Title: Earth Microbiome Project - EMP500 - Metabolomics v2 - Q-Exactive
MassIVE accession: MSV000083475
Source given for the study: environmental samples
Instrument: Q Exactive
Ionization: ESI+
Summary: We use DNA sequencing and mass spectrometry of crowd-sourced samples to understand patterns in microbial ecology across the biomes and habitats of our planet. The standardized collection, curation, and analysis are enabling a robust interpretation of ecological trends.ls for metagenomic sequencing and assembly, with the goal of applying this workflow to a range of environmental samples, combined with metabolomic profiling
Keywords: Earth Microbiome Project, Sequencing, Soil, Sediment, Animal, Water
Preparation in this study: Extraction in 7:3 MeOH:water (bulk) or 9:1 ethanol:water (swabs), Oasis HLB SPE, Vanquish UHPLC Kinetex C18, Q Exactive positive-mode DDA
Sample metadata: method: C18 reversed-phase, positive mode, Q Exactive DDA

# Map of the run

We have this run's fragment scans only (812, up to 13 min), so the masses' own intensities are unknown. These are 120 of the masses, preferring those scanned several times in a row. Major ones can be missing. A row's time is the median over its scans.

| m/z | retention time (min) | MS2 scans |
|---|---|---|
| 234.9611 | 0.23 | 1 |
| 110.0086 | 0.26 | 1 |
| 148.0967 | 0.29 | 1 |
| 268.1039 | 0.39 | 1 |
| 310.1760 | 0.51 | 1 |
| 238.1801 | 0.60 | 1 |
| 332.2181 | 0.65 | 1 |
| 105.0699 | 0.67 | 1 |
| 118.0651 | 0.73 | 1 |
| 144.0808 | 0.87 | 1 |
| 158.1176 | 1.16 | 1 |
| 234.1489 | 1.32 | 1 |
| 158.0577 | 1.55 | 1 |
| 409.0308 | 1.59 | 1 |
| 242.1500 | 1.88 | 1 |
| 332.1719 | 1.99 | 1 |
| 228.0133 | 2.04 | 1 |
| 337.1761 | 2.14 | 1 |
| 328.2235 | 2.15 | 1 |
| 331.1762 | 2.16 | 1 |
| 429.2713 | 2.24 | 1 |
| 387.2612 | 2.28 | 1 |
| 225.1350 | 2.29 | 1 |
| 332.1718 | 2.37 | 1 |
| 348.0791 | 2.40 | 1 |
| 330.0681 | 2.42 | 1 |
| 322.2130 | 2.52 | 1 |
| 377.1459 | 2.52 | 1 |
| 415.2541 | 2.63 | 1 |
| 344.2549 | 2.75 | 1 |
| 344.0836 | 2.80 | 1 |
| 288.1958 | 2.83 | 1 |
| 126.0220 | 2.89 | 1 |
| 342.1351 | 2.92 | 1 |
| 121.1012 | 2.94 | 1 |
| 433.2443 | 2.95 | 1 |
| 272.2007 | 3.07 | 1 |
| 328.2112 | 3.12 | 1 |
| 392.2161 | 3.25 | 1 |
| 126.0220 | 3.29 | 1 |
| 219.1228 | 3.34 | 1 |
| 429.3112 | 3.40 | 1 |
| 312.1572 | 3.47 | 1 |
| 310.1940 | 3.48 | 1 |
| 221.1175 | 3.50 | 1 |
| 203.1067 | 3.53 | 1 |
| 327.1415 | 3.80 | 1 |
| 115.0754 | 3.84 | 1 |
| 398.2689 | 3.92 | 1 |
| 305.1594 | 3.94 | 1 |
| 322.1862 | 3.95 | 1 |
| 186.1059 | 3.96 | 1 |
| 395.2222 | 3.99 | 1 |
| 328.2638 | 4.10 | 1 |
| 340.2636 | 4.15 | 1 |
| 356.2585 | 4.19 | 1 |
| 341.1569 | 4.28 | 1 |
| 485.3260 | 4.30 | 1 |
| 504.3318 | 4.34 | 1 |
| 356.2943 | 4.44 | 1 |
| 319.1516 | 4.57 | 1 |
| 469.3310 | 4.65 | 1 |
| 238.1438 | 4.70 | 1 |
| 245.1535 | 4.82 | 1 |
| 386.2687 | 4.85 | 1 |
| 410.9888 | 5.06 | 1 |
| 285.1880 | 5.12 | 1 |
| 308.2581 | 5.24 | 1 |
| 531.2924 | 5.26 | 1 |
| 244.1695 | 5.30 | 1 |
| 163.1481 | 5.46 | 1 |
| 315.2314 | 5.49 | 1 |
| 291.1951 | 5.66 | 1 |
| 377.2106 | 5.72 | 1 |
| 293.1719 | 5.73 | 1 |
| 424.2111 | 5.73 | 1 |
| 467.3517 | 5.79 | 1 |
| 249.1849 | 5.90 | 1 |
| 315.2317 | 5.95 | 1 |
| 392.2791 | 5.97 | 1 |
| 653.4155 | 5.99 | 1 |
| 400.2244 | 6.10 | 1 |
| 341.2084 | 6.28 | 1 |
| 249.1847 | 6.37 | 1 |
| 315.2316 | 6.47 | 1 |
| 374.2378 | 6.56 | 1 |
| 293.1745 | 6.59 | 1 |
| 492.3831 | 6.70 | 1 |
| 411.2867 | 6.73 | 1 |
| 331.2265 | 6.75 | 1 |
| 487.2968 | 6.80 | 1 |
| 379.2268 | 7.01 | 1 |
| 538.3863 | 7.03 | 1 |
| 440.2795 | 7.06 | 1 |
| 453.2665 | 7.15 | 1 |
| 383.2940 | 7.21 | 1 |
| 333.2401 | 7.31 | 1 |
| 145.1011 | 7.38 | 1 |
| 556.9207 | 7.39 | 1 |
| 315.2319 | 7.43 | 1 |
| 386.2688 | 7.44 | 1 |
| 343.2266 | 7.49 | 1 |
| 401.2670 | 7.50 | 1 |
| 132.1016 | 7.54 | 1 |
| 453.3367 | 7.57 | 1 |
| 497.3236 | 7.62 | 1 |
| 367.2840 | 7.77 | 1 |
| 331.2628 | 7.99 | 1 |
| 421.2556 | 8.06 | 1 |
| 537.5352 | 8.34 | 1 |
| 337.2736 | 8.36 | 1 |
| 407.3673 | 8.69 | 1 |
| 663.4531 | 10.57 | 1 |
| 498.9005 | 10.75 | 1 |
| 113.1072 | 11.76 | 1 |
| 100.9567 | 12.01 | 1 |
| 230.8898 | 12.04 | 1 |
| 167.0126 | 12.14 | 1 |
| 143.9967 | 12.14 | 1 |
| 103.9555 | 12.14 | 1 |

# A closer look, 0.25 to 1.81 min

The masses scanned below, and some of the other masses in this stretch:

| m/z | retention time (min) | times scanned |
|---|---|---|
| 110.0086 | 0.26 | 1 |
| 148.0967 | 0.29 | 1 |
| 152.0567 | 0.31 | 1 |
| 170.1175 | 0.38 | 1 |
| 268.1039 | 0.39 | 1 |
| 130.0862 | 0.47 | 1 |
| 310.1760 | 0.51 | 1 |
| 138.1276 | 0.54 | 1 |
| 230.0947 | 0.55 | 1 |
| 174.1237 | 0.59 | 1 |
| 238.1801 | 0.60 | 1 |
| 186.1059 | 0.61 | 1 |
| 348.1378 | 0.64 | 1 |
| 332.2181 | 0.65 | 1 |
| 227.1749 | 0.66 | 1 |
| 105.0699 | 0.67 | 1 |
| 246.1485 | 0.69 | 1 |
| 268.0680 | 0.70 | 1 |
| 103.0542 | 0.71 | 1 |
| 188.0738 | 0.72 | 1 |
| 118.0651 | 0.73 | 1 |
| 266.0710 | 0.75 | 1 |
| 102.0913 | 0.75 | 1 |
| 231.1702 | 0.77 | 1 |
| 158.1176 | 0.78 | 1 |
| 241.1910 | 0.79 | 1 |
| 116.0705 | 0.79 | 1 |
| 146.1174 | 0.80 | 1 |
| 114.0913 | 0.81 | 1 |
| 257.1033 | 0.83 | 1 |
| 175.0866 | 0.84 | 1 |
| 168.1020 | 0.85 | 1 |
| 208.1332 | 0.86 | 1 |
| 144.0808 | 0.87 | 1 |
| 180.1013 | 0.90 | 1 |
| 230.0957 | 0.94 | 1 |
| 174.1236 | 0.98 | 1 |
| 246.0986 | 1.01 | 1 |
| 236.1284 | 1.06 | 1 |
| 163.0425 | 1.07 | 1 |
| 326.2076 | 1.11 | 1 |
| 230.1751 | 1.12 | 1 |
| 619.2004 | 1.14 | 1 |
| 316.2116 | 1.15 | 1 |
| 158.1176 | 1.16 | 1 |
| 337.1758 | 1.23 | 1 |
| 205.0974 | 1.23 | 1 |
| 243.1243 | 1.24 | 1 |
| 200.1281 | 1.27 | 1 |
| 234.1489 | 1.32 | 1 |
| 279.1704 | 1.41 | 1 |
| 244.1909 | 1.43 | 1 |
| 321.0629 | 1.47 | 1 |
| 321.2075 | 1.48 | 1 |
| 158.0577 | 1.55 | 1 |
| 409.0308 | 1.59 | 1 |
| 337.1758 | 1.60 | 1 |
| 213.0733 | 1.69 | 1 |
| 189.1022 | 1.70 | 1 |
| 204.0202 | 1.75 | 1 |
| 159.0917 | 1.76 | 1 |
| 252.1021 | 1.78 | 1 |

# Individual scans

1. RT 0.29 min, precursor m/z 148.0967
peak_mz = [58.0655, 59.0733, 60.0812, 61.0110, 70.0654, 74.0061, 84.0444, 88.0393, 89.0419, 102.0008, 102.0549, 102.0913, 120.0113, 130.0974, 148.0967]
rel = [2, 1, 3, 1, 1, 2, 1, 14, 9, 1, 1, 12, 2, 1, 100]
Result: Ion formula C6H14NO3+; adduct and structure open. (p = 0.99).
Fragment ions: 58.0655: C3H8N+; 60.0812: C3H10N+; 70.0654: C4H8N+; 84.0444: C4H6NO+; 88.0393: C3H6NO2+; 102.0549: C4H8NO2+; 102.0913: C5H12NO+; 148.0967: C6H14NO3+ precursor

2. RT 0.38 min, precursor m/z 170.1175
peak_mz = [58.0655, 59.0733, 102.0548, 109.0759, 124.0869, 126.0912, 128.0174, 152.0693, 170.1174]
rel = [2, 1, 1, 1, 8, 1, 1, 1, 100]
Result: Likely formula C9H15NO2 ([M+H]+, ion C9H16NO2+).

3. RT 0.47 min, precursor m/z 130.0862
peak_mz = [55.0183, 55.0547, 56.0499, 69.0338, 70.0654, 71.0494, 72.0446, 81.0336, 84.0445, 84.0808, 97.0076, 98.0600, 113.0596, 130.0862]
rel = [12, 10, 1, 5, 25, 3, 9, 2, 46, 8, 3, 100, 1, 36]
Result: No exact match. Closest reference: Amino adipic acid diethyl ester, CCOC(=O)CCCC(N)C(=O)OCC ([M+H]+ 218.1387), shifted by -88.0524 (-C4H8O2). Likely C6H11NO2, observed as [M+H]+. The link is tentative.
Fragment ions: 55.0183: C3H3O+; 55.0547: C4H7+; 56.0499: C3H6N+; 70.0654: C4H8N+; 84.0445: C4H6NO+; 98.0600: C5H8NO+; 113.0596: C6H9O2+; 130.0862: C6H12NO2+ precursor

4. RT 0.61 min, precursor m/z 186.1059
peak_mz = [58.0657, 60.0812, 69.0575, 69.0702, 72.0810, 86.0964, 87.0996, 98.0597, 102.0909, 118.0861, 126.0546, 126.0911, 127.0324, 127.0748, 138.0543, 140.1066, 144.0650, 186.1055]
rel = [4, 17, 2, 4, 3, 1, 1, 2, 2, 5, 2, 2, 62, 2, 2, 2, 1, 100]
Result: Ion formula C8H16N3S+; adduct and structure open. May be an in-source fragment. (p = 1.00).
Fragment ions: 58.0657: C3H8N+; 60.0812: C3H10N+; 69.0702: C5H9+; 72.0810: C4H10N+; 127.0324: C5H7N2S+; 186.1055: C8H16N3S+ precursor

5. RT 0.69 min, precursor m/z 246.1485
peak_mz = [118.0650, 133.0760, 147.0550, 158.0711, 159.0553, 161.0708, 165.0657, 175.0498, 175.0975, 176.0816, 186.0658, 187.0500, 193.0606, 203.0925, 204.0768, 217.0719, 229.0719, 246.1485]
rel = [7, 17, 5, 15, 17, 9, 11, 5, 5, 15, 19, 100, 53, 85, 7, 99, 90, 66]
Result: Low-mass fragments fit 118.0650 C8H8N+.

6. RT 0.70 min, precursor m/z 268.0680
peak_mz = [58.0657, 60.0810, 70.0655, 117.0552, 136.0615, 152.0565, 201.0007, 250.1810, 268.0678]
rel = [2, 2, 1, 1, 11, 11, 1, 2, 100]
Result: Formula candidates: C9H10N5O5+ 0.79. If right, neutral C9H9N5O5, [M+H]+. Assuming C9H10N5O5+: assigned product ions: 152.0565 C5H6N5O+, 136.0615 C5H6N5+.

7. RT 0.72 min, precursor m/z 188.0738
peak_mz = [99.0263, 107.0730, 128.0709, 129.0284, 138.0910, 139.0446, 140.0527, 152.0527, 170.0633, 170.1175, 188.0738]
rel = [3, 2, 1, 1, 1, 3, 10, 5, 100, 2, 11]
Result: Likely formula C8H13NO2S ([M+H]+, ion C8H14NO2S+). (p = 0.99).
Fragment ions: 140.0527: C7H10NS+; 152.0527: C8H10NS+; 170.0633: C8H12NOS+; 188.0738: C8H14NO2S+ precursor

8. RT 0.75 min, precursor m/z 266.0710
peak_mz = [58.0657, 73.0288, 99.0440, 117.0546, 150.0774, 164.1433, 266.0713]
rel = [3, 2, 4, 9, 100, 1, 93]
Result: Ion formula probably C10H12N5O2S+. (p = 0.54).
Fragment ions: 150.0774: C6H8N5+; 266.0713: C10H12N5O2S+ precursor

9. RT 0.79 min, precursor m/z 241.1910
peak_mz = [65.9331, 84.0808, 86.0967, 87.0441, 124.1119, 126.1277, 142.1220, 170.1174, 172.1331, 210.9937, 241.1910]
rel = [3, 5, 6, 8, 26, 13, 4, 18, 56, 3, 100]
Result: Ion formula probably C13H25N2O2+. (p = 0.71).
Fragment ions: 84.0808: C5H10N+; 86.0967: C5H12N+; 87.0441: C4H7O2+; 124.1119: C8H14N+; 126.1277: C8H16N+; 142.1220: C8H16NO+; 170.1174: C9H16NO2+; 172.1331: C9H18NO2+; 241.1910: C13H25N2O2+ precursor

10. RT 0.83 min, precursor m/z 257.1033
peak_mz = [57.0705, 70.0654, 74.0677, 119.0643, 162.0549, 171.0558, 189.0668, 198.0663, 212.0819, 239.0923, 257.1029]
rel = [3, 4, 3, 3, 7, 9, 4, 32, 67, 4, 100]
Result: Ion formula C13H13N4O2+; adduct and structure open. (p = 0.96).
Fragment ions: 70.0654: C4H8N+; 162.0549: C9H8NO2+; 171.0558: C10H7N2O+; 189.0668: C10H9N2O2+; 198.0663: C11H8N3O+; 212.0819: C12H10N3O+; 239.0923: C13H11N4O+; 257.1029: C13H13N4O2+ precursor

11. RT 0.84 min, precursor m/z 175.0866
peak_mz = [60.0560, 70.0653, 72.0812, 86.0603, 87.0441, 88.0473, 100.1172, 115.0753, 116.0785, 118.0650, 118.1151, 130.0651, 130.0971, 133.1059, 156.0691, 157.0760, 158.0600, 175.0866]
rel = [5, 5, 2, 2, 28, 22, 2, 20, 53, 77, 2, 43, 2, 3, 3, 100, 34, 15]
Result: Likely formula C10H10N2O ([M+H]+, ion C10H11N2O+). (p = 0.95).
Possible structures for C10H10N2O [M+H]+ (probability): 2-amino-1-(1H-indol-3-yl)ethanone, NCC(=O)c1c[nH]c2ccccc12 (0.33); none of these (0.67)
Fragment ions: 70.0653: C4H8N+; 118.0650: C8H8N+; 130.0651: C9H8N+; 157.0760: C10H9N2+; 158.0600: C10H8NO+; 175.0866: C10H11N2O+ precursor

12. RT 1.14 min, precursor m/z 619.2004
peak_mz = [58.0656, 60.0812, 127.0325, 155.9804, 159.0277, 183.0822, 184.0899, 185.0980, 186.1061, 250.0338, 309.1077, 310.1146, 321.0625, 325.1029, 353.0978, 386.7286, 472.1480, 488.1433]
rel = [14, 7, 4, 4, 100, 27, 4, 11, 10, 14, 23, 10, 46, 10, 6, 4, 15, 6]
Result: Low-mass fragments fit 60.0812 C3H10N+, 58.0656 C3H8N+.

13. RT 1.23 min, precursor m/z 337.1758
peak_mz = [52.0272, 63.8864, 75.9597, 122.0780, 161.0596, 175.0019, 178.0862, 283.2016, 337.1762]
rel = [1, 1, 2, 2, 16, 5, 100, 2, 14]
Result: Formula candidates: C17H25N2O5+ 0.75. If right, neutral C17H24N2O5, [M+H]+. Assuming C17H25N2O5+: peaks explained: 178.0862 C10H12NO2+, 161.0596 C10H9O2+.

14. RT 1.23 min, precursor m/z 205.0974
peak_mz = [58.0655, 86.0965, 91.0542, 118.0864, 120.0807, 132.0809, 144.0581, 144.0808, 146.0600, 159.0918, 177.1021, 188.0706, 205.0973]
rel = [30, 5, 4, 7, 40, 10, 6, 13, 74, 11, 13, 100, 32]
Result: Ion formula C11H13N2O2+; adduct and structure open. (p = 1.00).
Possible structures for C11H12N2O2 [M+H]+ (probability): O=C1CNC(=O)C(Cc2ccccc2)N1 (0.12); none of these (0.88)
Fragment ions: 58.0655: C3H8N+; 91.0542: C7H7+; 120.0807: C8H10N+; 132.0809: C9H10N+; 144.0808: C10H10N+; 146.0600: C9H8NO+; 159.0918: C10H11N2+; 177.1021: C10H13N2O+; 188.0706: C11H10NO2+; 205.0973: C11H13N2O2+ precursor

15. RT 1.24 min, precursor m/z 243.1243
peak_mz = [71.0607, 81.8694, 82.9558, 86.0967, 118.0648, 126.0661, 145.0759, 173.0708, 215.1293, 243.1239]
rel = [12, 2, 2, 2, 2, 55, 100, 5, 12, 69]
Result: Ion formula C13H15N4O+; adduct and structure open. (p = 0.94).
Fragment ions: 71.0607: C3H7N2+; 126.0661: C5H8N3O+; 145.0759: C9H9N2+; 173.0708: C10H9N2O+; 215.1293: C12H15N4+; 243.1239: C13H15N4O+ precursor

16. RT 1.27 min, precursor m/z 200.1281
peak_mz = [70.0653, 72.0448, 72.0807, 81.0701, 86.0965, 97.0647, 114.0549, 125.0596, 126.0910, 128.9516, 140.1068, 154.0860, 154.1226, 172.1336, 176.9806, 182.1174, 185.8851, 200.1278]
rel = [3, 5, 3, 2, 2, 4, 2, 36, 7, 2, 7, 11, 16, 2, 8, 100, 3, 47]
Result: Ion formula C10H18NO3+; adduct and structure open. (p = 0.99).
Fragment ions: 72.0448: C3H6NO+; 125.0596: C7H9O2+; 126.0910: C7H12NO+; 140.1068: C8H14NO+; 154.0860: C8H12NO2+; 154.1226: C9H16NO+; 182.1174: C10H16NO2+; 200.1278: C10H18NO3+ precursor

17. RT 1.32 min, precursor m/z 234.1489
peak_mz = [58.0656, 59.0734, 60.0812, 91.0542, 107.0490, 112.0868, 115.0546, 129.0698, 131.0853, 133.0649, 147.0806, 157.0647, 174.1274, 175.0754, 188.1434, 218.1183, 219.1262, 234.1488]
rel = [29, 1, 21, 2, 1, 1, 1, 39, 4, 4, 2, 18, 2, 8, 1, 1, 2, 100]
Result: Ion formula C14H20NO2+; adduct and structure open. (p = 1.00).
Fragment ions: 58.0656: C3H8N+; 60.0812: C3H10N+; 91.0542: C7H7+; 129.0698: C10H9+; 131.0853: C10H11+; 133.0649: C9H9O+; 147.0806: C10H11O+; 157.0647: C11H9O+; 174.1274: C12H16N+; 175.0754: C11H11O2+; 234.1488: C14H20NO2+ precursor

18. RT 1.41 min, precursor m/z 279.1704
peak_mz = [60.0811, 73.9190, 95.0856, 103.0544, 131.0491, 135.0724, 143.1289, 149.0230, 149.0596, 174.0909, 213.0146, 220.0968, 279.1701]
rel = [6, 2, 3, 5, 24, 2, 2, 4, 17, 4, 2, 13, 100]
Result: Likely formula C15H23N2O3 ([M]+, ion C15H23N2O3+). (p = 0.89).
Possible structures for C15H23N2O3 [M]+ (probability): C[N+](C)(C)CCC(=O)NC(Cc1ccccc1)C(=O)O (in silico) (0.21); none of these (0.79)
Fragment ions: 60.0811: C3H10N+; 95.0856: C7H11+; 103.0544: C8H7+; 131.0491: C9H7O+; 149.0230: C8H5O3+; 149.0596: C9H9O2+; 174.0909: C11H12NO+; 220.0968: C12H14NO3+; 279.1701: C15H23N2O3+ precursor

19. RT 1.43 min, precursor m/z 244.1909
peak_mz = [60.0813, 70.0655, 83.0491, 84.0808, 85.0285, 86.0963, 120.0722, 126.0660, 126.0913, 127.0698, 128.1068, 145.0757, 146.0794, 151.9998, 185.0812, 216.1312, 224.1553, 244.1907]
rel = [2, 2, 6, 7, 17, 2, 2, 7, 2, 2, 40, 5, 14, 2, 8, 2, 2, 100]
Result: Likely formula C13H25NO3 ([M+H]+, ion C13H26NO3+). (p = 0.77).
Fragment ions: 60.0813: C3H10N+; 70.0655: C4H8N+; 83.0491: C5H7O+; 84.0808: C5H10N+; 85.0285: C4H5O2+; 86.0963: C5H12N+; 126.0913: C7H12NO+; 128.1068: C7H14NO+; 244.1907: C13H26NO3+ precursor

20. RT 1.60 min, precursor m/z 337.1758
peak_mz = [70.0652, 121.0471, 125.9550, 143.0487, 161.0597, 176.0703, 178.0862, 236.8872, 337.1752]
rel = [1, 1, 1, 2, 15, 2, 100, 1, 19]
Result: Likely formula C17H24N2O5 ([M+H]+, ion C17H25N2O5+). (p = 0.98). Likely class: Carboxylic acids and derivatives.
Possible structures for C17H24N2O5 [M+H]+ (probability): CCC(C)C(NC(=O)C1Cc2cc(O)c(O)cc2C(C)N1)C(=O)O (in silico) (0.07); CC(C)CC(NC(=O)C1Cc2cc(O)c(O)cc2C(C)N1)C(=O)O (in silico) (0.03); none of these (0.90)
Fragment ions: 161.0597: C10H9O2+; 178.0862: C10H12NO2+; 337.1752: C17H25N2O5+ precursor

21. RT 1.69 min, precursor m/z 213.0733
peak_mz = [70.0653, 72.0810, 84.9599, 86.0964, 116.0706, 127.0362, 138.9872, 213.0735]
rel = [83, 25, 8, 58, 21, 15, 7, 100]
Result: Formula candidates: C6H17N2O2S2+ 0.08. Low-mass fragments fit 70.0653 C4H8N+.

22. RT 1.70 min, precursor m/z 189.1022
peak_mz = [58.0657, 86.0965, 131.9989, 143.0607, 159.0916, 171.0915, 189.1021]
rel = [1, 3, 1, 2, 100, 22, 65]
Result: Likely formula C11H12N2O ([M+H]+, ion C11H13N2O+). (p = 0.78).
Fragment ions: 159.0916: C10H11N2+; 171.0915: C11H11N2+; 189.1021: C11H13N2O+ precursor

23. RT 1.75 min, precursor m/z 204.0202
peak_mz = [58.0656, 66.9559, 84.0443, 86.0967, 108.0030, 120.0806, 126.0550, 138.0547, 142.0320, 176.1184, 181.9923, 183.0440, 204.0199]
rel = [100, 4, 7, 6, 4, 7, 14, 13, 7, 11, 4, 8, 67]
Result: Low-mass fragments fit 126.0550 C6H8NO2+.

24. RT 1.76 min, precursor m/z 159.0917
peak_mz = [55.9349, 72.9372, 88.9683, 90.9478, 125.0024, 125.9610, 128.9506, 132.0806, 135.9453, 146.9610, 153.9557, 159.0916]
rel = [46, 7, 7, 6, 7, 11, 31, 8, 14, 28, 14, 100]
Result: Ion formula C10H11N2+; adduct and structure open. May be an in-source fragment. Much of the strong signal is not assigned to this ion.

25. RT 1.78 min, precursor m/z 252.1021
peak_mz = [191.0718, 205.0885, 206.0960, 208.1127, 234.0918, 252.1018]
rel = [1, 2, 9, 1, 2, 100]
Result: Likely formula C16H13NO2 ([M+H]+, ion C16H14NO2+). (p = 0.86).
Fragment ions: 205.0885: C15H11N+•; 206.0960: C15H12N+; 208.1127: C15H14N+; 234.0918: C16H12NO+; 252.1018: C16H14NO2+ precursor

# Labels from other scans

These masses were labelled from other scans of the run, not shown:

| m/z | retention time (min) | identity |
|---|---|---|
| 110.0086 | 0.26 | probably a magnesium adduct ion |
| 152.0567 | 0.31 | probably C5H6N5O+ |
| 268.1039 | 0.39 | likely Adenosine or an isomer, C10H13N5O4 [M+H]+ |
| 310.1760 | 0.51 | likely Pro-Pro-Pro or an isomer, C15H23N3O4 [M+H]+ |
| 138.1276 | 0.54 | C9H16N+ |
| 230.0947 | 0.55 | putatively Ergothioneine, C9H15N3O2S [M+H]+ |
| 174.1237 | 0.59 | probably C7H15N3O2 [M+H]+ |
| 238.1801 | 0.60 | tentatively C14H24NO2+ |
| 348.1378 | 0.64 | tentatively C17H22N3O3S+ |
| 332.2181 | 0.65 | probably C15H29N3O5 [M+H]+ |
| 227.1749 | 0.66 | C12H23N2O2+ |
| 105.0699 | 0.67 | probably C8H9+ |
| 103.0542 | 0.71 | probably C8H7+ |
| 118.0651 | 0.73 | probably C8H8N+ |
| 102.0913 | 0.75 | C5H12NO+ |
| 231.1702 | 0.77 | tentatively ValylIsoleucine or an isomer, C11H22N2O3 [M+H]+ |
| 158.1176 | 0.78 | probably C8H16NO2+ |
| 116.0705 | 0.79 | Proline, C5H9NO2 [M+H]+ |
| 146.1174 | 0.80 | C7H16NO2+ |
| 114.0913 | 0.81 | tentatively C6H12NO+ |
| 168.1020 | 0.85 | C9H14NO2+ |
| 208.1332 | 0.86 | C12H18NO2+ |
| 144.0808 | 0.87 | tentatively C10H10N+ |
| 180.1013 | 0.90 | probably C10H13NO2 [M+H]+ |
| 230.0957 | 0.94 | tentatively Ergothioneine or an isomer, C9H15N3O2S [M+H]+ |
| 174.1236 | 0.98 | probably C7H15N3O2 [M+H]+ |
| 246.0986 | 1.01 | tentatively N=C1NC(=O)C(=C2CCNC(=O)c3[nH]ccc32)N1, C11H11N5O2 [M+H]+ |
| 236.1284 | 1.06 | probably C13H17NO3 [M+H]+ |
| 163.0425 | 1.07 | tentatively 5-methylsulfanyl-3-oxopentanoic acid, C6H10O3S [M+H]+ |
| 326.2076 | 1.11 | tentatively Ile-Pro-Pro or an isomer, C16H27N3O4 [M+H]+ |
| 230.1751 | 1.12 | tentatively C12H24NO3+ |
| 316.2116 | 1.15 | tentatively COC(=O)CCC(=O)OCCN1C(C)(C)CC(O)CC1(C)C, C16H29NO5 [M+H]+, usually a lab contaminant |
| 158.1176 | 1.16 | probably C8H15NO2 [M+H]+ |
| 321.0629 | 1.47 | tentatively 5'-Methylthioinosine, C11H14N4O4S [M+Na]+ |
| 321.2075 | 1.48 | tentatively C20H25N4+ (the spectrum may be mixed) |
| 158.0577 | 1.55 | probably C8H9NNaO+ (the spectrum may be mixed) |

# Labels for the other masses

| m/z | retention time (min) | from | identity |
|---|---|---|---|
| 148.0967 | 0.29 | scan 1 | C6H14NO3+ |
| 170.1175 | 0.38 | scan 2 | probably C9H15NO2 [M+H]+ |
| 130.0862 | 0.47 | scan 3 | probably C6H11NO2 [M+H]+ |
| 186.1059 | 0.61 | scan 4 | C8H16N3S+ |
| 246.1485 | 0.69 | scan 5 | unlabelled |
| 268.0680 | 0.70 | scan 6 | unlabelled |
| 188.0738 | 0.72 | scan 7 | probably C8H13NO2S [M+H]+ |
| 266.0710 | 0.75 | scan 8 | tentatively C10H12N5O2S+ |
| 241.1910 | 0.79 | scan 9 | tentatively C13H25N2O2+ |
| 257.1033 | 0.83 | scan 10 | C13H13N4O2+ |
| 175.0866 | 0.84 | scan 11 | probably C10H10N2O [M+H]+ |
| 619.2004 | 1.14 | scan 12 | unlabelled |
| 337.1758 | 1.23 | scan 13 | unlabelled |
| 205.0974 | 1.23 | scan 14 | C11H13N2O2+ |
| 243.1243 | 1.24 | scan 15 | C13H15N4O+ |
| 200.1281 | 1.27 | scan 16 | C10H18NO3+ |
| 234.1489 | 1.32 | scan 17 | C14H20NO2+ |
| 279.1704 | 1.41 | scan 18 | probably C15H23N2O3 [M]+ |
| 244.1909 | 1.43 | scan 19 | probably C13H25NO3 [M+H]+ |
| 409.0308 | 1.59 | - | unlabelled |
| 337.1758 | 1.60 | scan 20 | probably C17H24N2O5 [M+H]+ |
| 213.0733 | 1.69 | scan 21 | unlabelled |
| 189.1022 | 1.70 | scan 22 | probably C11H12N2O [M+H]+ |
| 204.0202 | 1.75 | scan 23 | unlabelled |
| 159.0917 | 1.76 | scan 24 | probably C10H11N2+ (the spectrum may be mixed) |
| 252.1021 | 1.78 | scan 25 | probably C16H13NO2 [M+H]+ |